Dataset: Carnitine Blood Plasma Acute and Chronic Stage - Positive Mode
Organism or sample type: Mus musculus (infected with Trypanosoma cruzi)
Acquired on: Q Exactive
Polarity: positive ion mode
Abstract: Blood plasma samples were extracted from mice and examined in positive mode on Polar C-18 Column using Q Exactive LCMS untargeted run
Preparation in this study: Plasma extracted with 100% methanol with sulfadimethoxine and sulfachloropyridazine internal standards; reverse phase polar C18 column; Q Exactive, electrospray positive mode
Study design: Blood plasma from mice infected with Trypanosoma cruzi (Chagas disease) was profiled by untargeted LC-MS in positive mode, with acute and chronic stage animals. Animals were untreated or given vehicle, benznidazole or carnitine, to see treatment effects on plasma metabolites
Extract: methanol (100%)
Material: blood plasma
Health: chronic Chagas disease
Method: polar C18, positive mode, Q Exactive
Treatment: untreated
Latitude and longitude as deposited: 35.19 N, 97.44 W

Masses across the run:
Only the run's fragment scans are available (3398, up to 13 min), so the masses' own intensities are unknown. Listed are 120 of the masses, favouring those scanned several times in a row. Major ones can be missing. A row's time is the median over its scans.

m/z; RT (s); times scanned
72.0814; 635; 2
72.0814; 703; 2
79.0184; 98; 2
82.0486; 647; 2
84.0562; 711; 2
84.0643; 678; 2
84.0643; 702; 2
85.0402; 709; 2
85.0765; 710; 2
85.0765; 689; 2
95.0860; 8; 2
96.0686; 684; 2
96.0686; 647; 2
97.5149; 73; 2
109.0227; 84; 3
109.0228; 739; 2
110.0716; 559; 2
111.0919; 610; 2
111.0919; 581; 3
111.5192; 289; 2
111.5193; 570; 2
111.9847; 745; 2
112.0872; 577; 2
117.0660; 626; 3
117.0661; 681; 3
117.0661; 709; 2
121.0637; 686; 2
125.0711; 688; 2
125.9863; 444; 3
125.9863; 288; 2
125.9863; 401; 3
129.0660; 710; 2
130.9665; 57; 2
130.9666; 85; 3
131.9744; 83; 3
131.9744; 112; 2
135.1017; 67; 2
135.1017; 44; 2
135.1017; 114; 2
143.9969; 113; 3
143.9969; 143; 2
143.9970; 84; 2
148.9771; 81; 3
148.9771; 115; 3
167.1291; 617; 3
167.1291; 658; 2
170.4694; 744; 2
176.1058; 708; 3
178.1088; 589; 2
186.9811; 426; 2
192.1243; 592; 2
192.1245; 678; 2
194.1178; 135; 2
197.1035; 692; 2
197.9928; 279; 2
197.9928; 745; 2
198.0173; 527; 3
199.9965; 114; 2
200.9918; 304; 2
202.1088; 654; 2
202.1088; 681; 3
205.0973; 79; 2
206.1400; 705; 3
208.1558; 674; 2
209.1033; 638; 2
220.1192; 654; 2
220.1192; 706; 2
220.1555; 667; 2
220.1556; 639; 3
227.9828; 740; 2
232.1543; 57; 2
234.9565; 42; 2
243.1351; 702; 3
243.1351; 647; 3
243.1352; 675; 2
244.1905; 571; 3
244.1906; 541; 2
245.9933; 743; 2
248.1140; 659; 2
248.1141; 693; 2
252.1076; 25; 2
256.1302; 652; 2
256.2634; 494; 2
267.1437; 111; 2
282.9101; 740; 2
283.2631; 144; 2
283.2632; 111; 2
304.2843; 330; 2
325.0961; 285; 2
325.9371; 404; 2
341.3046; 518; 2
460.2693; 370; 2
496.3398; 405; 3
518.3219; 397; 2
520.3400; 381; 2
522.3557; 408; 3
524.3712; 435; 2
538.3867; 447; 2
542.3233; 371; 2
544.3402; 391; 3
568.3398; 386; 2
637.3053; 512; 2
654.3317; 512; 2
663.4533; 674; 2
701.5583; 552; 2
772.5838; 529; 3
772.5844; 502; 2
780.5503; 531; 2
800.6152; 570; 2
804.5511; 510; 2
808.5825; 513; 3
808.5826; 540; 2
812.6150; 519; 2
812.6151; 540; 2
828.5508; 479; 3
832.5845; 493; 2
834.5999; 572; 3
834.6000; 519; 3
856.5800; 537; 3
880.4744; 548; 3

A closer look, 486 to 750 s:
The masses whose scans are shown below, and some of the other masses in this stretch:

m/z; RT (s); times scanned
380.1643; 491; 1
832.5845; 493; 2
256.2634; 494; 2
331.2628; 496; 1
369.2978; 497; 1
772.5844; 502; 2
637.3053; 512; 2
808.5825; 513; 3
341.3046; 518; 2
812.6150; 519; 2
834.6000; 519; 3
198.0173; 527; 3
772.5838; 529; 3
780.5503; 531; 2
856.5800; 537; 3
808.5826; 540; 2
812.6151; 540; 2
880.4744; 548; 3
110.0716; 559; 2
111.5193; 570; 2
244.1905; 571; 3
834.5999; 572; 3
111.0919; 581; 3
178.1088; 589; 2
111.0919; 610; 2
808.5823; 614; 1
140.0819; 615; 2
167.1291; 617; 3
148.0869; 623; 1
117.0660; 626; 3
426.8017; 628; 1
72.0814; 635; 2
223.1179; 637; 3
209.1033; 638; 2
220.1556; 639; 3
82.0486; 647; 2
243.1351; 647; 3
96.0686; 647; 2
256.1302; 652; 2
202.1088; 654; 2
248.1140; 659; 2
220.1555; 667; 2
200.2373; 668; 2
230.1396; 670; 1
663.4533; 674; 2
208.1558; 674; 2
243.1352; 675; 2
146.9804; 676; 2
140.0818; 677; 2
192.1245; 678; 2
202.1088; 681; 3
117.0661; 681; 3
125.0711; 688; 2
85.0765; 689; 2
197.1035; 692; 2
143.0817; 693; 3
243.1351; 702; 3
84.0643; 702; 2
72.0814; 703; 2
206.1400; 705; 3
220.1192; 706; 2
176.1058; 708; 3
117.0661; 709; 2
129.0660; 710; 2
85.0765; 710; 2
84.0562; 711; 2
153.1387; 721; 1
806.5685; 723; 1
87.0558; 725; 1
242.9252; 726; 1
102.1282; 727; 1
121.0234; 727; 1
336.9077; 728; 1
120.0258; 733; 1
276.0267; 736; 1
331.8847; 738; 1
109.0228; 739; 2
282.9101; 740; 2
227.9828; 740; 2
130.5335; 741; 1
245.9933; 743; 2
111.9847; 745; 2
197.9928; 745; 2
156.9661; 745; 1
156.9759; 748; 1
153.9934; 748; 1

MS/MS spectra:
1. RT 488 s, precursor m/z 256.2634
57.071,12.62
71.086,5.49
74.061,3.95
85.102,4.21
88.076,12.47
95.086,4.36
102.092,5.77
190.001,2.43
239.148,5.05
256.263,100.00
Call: Likely Palmitamide, CCCCCCCCCCCCCCCC(N)=O or a close isomer (C16H33NO, [M+H]+).
Annotated peaks:
  256.263: C16H34NO+ precursor
  102.092: C5H12NO+
  95.086: C7H11+
  88.076: C4H10NO+
  85.102: C6H13+
  74.061: C3H8NO+
  71.086: C5H11+
  57.071: C4H9+

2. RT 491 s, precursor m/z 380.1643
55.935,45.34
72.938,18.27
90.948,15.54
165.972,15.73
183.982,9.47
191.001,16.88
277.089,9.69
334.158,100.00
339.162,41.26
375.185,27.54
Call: Probably not a sample metabolite as such: iron adduct ion, FeC18H29N4Na+.

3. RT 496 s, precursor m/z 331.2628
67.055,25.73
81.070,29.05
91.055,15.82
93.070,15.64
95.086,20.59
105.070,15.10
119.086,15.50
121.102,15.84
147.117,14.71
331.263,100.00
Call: Tentatively the lipid FA 22:4;O (C22H36O3, [M+H-H2O]+).
Annotated peaks:
  331.263: C22H35O2+ precursor
  147.117: C11H15+
  121.102: C9H13+
  119.086: C9H11+
  105.070: C8H9+
  95.086: C7H11+
  93.070: C7H9+
  91.055: C7H7+
  81.070: C6H9+
  67.055: C5H7+

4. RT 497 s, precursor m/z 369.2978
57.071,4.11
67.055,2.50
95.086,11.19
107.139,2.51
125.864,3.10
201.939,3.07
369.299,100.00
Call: Best ion formula, uncertain: C20H42NaO4+. Another ion of the same compound would help confirm this.
Annotated peaks:
  369.299: C20H42NaO4+ precursor
  95.086: C7H11+
  67.055: C5H7+
  57.071: C4H9+

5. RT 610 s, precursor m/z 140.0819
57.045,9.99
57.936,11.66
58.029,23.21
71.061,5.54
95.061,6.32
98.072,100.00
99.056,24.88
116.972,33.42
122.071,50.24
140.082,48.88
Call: Likely formula C6H9N3O ([M+H]+, ion C6H10N3O+).
Annotated peaks:
  140.082: C6H10N3O+ precursor
  122.071: C6H8N3+ loss of H2O
  99.056: C4H7N2O+ loss of C2H3N
  98.072: C4H8N3+ loss of C2H2O
  95.061: C5H7N2+ loss of CH3NO
  71.061: C3H7N2+ loss of C3H3NO
  58.029: C2H4NO+ loss of C4H6N2
  57.045: C2H5N2+ loss of C4H5NO

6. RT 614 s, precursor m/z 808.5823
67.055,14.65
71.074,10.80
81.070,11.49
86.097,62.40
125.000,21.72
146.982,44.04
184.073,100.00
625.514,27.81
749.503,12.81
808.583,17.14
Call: Best ion formula, uncertain: C44H84NNaO8P+.
Annotated peaks:
  808.583: C44H84NNaO8P+ precursor
  146.982: C2H5NaO4P+
  86.097: C5H12N+
  81.070: C6H9+
  67.055: C5H7+

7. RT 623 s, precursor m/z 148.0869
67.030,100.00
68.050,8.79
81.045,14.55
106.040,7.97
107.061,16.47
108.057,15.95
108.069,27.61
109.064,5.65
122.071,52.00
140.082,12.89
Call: Best ion formula, uncertain: C8H10N3+.
Annotated peaks:
  122.071: C6H8N3+ loss of C2H2
  108.069: C6H8N2+•
  108.057: C5H6N3+ loss of C3H4
  107.061: C6H7N2+ loss of C2H3N
  106.040: C5H4N3+ loss of C3H6
  81.045: C4H5N2+ loss of C4H5N
  68.050: C4H6N+ loss of C4H4N2
  67.030: C3H3N2+ loss of C5H7N

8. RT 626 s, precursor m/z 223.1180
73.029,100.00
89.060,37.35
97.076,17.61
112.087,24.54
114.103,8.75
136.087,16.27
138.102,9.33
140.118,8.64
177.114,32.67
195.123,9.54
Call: [M+H]+ of C9H18O6, probably 2-[2-[2-(2-hydroxyethoxy)ethoxy]ethoxy]ethyl formate, O=COCCOCCOCCOCCO.
Chance of each structure for C9H18O6 [M+H]+:
  2-[2-[2-(2-hydroxyethoxy)ethoxy]ethoxy]ethyl formate, O=COCCOCCOCCOCCO: 0.74
  not listed: 0.26
Annotated peaks:
  195.123: C8H19O5+ loss of CO
  89.060: C4H9O2+ (*CCOCCO)
  73.029: C3H5O2+

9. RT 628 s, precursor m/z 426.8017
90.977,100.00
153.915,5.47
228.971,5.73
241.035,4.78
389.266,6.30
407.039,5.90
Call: Reads as inorganic or metal-containing ion.

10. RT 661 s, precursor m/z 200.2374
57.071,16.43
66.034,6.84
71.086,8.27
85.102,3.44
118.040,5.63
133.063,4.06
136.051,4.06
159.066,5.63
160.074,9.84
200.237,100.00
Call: Ion formula C13H30N+; adduct and structure open.

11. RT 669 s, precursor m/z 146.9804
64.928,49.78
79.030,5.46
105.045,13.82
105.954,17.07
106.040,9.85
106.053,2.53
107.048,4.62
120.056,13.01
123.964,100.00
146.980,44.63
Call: Probably not a sample metabolite as such: magnesium adduct ion, MgC2H4N2O2Cl+.

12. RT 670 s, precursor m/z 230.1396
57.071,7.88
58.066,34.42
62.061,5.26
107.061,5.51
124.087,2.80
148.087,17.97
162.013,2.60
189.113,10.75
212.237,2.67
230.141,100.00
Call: Best ion formula, uncertain: C12H16N5+. A better scan would help confirm this.
Annotated peaks:
  230.141: C12H16N5+ precursor
  148.087: C8H10N3+ loss of C4H6N2
  124.087: C6H10N3+
  107.061: C6H7N2+
  58.066: C3H8N+
  57.071: C4H9+

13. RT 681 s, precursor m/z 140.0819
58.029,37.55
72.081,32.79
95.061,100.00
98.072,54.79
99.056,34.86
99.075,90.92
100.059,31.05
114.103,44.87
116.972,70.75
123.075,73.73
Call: Best ion formula, uncertain: C6H10N3O+.
Annotated peaks:
  99.056: C4H7N2O+ loss of C2H3N
  98.072: C4H8N3+ loss of C2H2O
  95.061: C5H7N2+ loss of CH3NO
  72.081: C4H10N+ loss of C2N2O
  58.029: C2H4NO+ loss of C4H6N2

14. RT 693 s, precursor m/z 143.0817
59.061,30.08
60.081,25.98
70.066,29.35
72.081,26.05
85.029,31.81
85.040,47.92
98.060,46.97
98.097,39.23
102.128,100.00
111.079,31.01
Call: Ion formula C6H11N2O2+; adduct and structure open.
Annotated peaks:
  98.060: C5H8NO+ loss of CH3NO
  85.040: C3H5N2O+ loss of C3H6O
  85.029: C4H5O2+ loss of C2H6N2
  72.081: C4H10N+ loss of C2HNO2
  70.066: C4H8N+ loss of C2H3NO2
  60.081: C3H10N+ loss of C3HNO2
  59.061: C2H7N2+ loss of C4H4O2

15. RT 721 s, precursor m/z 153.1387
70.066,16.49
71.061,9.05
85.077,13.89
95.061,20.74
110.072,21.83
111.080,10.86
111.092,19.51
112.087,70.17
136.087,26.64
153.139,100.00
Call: Ion formula C9H17N2+; adduct and structure open.

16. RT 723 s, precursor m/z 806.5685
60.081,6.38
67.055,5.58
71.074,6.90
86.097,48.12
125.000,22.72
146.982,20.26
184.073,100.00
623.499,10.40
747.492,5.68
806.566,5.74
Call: Likely the lipid PC 38:6 (C46H80NO8P, [M+H]+).
Annotated peaks:
  806.566: C46H81NO8P+ precursor
  184.073: C5H15NO4P+
  125.000: C2H6O4P+
  86.097: C5H12N+
  67.055: C5H7+
  60.081: C3H10N+

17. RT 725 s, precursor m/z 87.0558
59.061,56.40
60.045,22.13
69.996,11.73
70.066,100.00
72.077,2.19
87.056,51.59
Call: Likely formula C3H6N2O ([M+H]+, ion C3H7N2O+).

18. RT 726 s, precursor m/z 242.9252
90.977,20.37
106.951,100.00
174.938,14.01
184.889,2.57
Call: Reads as inorganic or metal-containing ion.

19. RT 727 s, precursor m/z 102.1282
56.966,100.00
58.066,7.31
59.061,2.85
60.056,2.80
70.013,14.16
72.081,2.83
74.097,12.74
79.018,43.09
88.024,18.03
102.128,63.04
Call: Best ion formula, uncertain: C6H16N+. A better scan would help confirm this. Much of the strong signal is not assigned to this ion.

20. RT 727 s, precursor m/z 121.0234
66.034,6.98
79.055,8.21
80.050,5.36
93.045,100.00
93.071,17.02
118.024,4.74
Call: Not annotated.

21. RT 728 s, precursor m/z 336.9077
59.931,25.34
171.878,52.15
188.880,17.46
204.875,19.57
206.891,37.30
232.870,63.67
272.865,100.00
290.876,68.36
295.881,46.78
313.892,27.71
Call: Reads as inorganic or metal-containing ion.

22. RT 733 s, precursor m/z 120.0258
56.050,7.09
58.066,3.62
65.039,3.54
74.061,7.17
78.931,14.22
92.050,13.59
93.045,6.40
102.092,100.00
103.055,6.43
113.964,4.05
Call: No confident match or formula.

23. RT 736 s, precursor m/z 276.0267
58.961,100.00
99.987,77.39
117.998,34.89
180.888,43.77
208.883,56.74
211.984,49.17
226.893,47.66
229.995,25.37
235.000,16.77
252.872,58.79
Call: Reads as inorganic or metal-containing ion.

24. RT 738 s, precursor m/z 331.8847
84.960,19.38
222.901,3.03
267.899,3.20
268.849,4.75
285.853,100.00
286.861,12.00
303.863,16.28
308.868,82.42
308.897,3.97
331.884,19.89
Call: Reads as inorganic or metal-containing ion.

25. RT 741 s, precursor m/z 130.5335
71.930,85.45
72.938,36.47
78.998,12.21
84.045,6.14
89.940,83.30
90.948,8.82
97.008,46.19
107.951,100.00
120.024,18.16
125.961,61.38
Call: Reads as inorganic or metal-containing ion.

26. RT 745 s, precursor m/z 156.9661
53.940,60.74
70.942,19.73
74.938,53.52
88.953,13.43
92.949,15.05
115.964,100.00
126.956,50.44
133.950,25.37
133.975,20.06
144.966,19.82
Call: Reads as inorganic or metal-containing ion.

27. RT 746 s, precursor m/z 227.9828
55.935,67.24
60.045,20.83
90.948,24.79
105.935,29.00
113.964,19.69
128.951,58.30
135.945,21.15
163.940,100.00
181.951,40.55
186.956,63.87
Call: Reads as inorganic or metal-containing ion.

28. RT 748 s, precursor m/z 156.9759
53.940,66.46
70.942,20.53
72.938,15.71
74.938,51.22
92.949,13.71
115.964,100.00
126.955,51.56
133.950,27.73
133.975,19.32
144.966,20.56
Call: Reads as inorganic or metal-containing ion.

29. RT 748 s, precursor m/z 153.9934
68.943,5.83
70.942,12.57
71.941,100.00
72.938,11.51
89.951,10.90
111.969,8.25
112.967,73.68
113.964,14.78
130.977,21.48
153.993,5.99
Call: Reads as inorganic or metal-containing ion.

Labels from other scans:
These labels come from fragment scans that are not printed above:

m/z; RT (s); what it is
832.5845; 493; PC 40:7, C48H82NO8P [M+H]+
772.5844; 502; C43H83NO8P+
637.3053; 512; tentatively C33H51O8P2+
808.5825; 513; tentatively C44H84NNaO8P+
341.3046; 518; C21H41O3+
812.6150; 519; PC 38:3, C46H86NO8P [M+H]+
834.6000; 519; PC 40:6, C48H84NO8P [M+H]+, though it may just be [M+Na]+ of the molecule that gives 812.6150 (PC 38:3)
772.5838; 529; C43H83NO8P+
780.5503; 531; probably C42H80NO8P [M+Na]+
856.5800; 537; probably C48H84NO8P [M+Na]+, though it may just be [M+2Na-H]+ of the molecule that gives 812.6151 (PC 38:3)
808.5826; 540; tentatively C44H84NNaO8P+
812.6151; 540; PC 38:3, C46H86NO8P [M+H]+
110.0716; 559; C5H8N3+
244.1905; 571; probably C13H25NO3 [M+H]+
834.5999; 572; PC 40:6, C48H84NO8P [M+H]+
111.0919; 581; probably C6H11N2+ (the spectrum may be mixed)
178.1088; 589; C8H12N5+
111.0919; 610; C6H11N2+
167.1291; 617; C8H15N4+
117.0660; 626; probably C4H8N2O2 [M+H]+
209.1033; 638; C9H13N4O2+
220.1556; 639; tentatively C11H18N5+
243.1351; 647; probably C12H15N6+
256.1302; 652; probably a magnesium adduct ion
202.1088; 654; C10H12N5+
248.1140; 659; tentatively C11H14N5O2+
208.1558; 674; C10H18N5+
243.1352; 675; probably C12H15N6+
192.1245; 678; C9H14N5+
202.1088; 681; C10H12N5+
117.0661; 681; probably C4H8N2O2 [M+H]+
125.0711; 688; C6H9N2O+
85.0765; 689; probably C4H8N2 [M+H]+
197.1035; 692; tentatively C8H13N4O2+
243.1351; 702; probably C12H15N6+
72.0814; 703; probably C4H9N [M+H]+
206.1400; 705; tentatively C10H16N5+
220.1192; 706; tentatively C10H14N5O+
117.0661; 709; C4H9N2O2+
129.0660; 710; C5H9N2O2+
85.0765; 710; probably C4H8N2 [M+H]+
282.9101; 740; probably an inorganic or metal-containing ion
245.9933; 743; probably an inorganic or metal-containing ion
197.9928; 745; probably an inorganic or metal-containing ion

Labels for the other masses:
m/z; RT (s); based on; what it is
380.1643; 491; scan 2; probably an iron adduct ion
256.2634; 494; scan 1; likely Palmitamide or an isomer, C16H33NO [M+H]+, usually a lab contaminant
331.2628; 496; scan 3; tentatively FA 22:4;O, C22H36O3 [M+H-H2O]+
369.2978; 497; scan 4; tentatively C20H42NaO4+
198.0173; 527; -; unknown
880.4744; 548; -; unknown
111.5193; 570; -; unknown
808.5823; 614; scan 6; tentatively C44H84NNaO8P+
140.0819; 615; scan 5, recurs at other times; probably C6H9N3O [M+H]+ (perhaps background, or a peak's tail)
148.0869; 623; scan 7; tentatively C8H10N3+
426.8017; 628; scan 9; probably an inorganic or metal-containing ion
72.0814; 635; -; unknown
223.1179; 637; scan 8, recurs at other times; likely 2-[2-[2-(2-hydroxyethoxy)ethoxy]ethoxy]ethyl formate, C9H18O6 [M+H]+, usually a lab contaminant (perhaps background, or a peak's tail)
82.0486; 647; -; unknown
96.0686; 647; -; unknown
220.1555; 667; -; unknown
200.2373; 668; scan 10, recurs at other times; probably C13H30N+ (perhaps background, or a peak's tail)
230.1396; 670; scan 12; tentatively C12H16N5+
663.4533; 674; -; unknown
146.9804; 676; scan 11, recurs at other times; probably a magnesium adduct ion (perhaps background, or a peak's tail)
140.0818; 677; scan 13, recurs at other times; tentatively C6H10N3O+ (perhaps background, or a peak's tail)
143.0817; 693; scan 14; C6H11N2O2+
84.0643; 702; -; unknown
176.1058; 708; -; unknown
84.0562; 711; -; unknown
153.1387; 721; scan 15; probably C9H17N2+
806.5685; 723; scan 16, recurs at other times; likely PC 38:6, C46H80NO8P [M+H]+ (perhaps background, or a peak's tail)
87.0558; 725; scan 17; probably C3H6N2O [M+H]+
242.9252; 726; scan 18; probably an inorganic or metal-containing ion
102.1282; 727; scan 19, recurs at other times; tentatively C6H16N+ (the spectrum may be mixed) (perhaps background, or a peak's tail)
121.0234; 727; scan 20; unknown
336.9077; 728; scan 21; probably an inorganic or metal-containing ion
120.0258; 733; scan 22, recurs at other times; unknown (perhaps background, or a peak's tail)
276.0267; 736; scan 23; probably an inorganic or metal-containing ion
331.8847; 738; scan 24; probably an inorganic or metal-containing ion
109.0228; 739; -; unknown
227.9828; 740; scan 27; probably an inorganic or metal-containing ion
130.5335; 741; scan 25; probably an inorganic or metal-containing ion
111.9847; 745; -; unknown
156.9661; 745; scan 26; probably an inorganic or metal-containing ion
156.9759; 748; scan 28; probably an inorganic or metal-containing ion
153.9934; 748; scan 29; probably an inorganic or metal-containing ion